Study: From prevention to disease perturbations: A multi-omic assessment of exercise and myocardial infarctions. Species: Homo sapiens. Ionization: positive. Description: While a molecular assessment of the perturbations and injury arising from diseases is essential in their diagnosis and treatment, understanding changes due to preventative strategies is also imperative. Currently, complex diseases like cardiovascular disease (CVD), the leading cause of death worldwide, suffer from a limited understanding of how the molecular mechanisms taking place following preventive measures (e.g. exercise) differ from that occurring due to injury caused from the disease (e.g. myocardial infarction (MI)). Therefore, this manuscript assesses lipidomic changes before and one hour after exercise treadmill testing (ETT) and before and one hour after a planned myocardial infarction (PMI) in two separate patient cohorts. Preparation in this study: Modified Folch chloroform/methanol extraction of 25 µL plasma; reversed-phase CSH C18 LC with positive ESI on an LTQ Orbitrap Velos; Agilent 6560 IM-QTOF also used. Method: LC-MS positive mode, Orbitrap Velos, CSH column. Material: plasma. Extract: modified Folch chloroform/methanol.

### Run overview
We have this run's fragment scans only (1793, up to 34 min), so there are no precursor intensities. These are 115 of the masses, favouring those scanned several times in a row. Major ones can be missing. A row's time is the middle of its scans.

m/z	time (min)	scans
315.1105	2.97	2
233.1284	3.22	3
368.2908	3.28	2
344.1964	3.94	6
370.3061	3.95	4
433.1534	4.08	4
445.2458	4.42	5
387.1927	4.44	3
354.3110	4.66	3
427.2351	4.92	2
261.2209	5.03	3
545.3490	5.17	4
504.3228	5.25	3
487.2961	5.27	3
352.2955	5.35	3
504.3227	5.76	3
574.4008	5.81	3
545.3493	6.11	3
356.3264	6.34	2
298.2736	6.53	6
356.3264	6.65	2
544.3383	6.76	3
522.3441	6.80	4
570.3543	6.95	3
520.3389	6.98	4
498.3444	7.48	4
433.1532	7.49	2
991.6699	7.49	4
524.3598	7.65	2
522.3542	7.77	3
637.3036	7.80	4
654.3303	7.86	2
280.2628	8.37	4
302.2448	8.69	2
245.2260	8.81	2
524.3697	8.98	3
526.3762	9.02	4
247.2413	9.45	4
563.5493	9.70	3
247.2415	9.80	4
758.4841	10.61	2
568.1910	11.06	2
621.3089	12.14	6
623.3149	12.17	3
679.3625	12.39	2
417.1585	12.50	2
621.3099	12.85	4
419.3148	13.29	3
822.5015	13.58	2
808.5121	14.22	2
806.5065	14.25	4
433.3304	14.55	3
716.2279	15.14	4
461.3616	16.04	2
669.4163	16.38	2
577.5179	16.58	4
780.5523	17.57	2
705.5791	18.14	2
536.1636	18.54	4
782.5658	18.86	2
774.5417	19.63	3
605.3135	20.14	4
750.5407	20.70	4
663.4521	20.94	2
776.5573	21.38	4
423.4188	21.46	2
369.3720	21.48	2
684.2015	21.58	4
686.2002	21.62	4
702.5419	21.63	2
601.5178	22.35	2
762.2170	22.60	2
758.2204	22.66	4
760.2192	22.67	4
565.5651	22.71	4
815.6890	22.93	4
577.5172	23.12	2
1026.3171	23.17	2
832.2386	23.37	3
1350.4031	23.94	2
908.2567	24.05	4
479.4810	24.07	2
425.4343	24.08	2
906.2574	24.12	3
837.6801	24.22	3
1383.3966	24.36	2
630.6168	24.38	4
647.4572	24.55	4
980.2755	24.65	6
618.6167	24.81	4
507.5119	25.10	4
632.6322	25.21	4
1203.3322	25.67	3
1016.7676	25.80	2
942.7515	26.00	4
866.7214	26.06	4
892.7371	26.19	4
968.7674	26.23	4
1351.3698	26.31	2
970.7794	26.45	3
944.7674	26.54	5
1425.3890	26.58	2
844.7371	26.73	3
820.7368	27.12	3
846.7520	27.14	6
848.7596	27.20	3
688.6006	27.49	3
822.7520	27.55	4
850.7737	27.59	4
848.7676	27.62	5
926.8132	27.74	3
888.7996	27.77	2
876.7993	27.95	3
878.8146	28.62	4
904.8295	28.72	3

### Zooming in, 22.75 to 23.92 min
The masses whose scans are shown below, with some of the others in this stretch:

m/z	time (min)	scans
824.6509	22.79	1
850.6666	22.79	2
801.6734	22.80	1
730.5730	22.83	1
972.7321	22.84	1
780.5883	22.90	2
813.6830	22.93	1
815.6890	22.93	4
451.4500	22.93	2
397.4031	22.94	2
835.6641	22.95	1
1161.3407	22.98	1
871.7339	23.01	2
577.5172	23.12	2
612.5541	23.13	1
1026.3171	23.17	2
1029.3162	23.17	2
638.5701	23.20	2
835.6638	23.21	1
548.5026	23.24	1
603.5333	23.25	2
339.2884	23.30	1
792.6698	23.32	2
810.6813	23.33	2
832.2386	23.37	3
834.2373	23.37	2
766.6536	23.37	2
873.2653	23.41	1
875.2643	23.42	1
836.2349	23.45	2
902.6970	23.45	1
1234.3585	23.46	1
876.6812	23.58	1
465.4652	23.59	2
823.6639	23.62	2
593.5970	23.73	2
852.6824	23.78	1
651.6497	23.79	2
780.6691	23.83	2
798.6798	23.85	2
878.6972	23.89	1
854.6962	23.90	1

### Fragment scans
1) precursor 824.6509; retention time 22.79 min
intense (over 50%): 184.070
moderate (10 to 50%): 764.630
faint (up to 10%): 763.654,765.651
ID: Tentative composition C48H91NO7P+.

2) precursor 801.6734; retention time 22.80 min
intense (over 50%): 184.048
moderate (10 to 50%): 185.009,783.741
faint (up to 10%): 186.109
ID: Tentative composition C46H92N2O6P+. What was isolated is the M+2 isotope of that ion.

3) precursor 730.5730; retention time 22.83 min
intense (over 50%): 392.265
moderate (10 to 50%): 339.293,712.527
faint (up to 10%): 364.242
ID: Tentative composition C41H81NO7P+. This scan alone may not settle the call.

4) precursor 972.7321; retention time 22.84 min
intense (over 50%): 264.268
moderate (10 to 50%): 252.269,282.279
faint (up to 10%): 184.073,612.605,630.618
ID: [M+H]+ of Hex2Cer 42:2;O2, C54H101NO13. Estimated probability 0.99.
Assigned peaks: 630.618 = C42H80NO2+; 282.279 = C18H36NO+; 264.268 = C18H34N+; 252.269 = C17H34N+

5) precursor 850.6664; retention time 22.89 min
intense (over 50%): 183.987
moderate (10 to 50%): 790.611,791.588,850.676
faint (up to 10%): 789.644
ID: Tentative composition C50H93NO7P+. This scan alone may not settle the call.

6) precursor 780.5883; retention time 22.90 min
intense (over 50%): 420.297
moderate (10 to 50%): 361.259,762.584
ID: Tentative composition C45H83NO7P+. This scan alone may not settle the call.

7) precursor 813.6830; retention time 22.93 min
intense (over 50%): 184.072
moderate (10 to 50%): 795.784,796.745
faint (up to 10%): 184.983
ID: Composition C47H94N2O6P+; not identified further.

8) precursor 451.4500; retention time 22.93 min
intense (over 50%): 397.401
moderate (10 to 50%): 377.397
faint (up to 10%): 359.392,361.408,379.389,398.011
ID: Tentative composition C30H59O2+. Another ion of the same compound would help confirm this.

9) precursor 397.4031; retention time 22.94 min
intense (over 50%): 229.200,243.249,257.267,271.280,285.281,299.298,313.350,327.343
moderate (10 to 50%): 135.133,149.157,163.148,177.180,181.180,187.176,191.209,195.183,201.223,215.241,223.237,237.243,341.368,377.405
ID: Tentative composition C26H53O2+. This scan alone may not settle the call. Some main peaks are unassigned, so the spectrum may be mixed.

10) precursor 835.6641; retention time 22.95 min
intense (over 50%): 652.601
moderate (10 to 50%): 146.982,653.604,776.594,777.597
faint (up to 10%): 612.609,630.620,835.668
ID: [M+Na]+ of SM 42:2;O2, C47H93N2O6P. Estimated probability 1.00.
Assigned peaks: 835.668 = C47H93N2NaO6P+ precursor; 776.594 = C44H84NNaO6P+ (loss of C3H9N); 146.982 = C2H5NaO4P+

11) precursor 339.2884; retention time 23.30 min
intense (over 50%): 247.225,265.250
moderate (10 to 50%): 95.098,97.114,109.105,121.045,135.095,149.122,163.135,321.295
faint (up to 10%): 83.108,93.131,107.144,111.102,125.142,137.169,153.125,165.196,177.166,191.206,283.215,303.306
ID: Composition C21H39O3+; not identified further. This scan alone may not settle the call.

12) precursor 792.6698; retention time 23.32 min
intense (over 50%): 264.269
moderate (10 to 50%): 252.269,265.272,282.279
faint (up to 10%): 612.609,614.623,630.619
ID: A weak lead: HexCer 42:2;O2, C48H91NO8, [M+H-H2O]+. Estimated probability 0.70.
Assigned peaks: 614.623 = C42H80NO+; 282.279 = C18H36NO+; 264.269 = C18H34N+; 252.269 = C17H34N+

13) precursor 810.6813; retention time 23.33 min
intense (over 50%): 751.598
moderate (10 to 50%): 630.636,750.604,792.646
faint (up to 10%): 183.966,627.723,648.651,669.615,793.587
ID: Composition C48H92NO8+; not identified further. This scan alone may not settle the call.

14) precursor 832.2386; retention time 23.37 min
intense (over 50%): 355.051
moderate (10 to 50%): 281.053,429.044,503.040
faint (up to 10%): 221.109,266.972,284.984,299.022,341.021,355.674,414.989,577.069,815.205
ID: Reads as siloxane background ion. This scan alone may not settle the call. Estimated probability 0.93.

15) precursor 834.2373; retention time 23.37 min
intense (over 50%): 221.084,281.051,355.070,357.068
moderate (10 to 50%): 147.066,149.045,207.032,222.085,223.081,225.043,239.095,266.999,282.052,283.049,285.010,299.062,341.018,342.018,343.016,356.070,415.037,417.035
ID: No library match. No formula scored well. Low-mass fragments fit 149.045 C5H9O5+, 147.066 C6H11O4+.

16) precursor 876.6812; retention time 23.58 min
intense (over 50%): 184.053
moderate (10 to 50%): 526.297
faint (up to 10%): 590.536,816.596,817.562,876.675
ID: Likely the lipid PC O-44:6 (C52H94NO7P, [M+H]+). This scan alone may not settle the call. Estimated probability 0.78.

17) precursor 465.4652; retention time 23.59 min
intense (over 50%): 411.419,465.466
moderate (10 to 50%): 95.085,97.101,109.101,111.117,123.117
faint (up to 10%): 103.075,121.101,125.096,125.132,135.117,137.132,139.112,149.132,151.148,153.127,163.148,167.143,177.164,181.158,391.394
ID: Formula only (level 4): ion C31H61O2+; adduct uncertain.
Assigned peaks: 465.466 = C31H61O2+ precursor; 411.419 = C27H55O2+ (loss of C4H6); 391.394 = C27H51O+ (loss of C4H10O); 181.158 = C12H21O+; 167.143 = C11H19O+; 163.148 = C12H19+; 153.127 = C10H17O+; 149.132 = C11H17+; 139.112 = C9H15O+; 137.132 = C10H17+; 135.117 = C10H15+; 125.132 = C9H17+; 125.096 = C8H13O+; 123.117 = C9H15+; 121.101 = C9H13+; 111.117 = C8H15+; 109.101 = C8H13+; 103.075 = C5H11O2+; 97.101 = C7H13+; 95.085 = C7H11+

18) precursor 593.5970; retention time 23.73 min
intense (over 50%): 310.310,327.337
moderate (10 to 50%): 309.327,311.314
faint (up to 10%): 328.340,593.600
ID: [M+H]+ of C38H76N2O2; probably CCCCCCCCCCCCCCCCCC(=O)NCCNC(=O)CCCCCCCCCCCCCCCCC or a near isomer. Estimated probability 0.75.
Assigned peaks: 593.600 = C38H77N2O2+ precursor; 327.337 = C20H43N2O+; 310.310 = C20H40NO+; 309.327 = C20H41N2+

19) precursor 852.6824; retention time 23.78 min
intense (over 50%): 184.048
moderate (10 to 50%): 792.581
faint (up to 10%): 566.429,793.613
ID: Tentative composition C50H95NO7P+. This scan alone may not settle the call.

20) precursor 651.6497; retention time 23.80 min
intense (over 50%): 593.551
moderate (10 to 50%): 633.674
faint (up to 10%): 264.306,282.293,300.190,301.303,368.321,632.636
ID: Reads as inorganic or metal-containing ion. This scan alone may not settle the call. Estimated probability 0.78.

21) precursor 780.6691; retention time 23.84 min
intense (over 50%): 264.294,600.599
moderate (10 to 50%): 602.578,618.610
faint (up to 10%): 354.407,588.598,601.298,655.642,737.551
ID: Tentative composition C47H90NO7+.

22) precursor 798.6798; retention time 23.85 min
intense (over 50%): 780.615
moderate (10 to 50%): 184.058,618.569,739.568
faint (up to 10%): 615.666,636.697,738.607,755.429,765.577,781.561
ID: Composition C47H92NO8+; not identified further. This scan alone may not settle the call.

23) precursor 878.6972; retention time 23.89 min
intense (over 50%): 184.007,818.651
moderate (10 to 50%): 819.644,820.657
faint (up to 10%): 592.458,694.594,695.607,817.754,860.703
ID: Tentative composition C52H97NO7P+. This scan alone may not settle the call.

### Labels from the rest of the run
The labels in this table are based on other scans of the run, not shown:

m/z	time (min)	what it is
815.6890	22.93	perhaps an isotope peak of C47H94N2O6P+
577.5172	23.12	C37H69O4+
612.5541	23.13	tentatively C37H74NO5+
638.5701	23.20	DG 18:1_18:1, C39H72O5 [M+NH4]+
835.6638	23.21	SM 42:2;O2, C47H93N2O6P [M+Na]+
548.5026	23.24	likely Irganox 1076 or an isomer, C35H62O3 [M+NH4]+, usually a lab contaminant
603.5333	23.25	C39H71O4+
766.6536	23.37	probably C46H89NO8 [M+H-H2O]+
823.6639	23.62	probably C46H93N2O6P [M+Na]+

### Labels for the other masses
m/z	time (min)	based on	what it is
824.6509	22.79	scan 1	tentatively C48H91NO7P+
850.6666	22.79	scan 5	tentatively C50H93NO7P+
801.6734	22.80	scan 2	perhaps an isotope peak of C46H92N2O6P+
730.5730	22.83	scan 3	tentatively C41H81NO7P+
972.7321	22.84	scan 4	Hex2Cer 42:2;O2, C54H101NO13 [M+H]+
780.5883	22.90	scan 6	tentatively C45H83NO7P+
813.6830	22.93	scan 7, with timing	probably [M+H]+ of the molecule that gives 835.6641 (SM 42:2;O2)
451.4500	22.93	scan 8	tentatively C30H59O2+
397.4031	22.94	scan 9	tentatively C26H53O2+ (the spectrum may be mixed)
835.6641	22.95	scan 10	SM 42:2;O2, C47H93N2O6P [M+Na]+
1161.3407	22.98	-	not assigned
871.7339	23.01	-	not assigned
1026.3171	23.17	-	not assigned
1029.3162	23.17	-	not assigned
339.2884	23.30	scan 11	probably C21H39O3+
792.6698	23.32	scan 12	tentatively HexCer 42:2;O2, C48H91NO8 [M+H-H2O]+
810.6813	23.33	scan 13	probably C48H92NO8+
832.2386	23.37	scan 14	probably a siloxane background ion
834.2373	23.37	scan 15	not assigned
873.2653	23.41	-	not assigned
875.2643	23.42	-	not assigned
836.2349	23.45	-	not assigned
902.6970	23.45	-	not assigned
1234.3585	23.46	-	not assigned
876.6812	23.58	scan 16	likely PC O-44:6, C52H94NO7P [M+H]+
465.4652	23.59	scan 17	C31H61O2+
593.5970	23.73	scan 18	likely CCCCCCCCCCCCCCCCCC(=O)NCCNC(=O)CCCCCCCCCCCCCCCCC or an isomer, C38H76N2O2 [M+H]+, usually a lab contaminant
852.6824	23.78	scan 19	tentatively C50H95NO7P+
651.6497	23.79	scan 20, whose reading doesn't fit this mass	not assigned
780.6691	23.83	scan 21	tentatively C47H90NO7+
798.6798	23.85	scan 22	probably C47H92NO8+
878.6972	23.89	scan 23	tentatively C52H97NO7P+
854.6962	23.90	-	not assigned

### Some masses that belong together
- At 22.95 min, 2 masses probably come from one molecule, SM 42:2;O2 (C47H93N2O6P): 835.6641 [M+Na]+ and 813.6830 [M+H]+.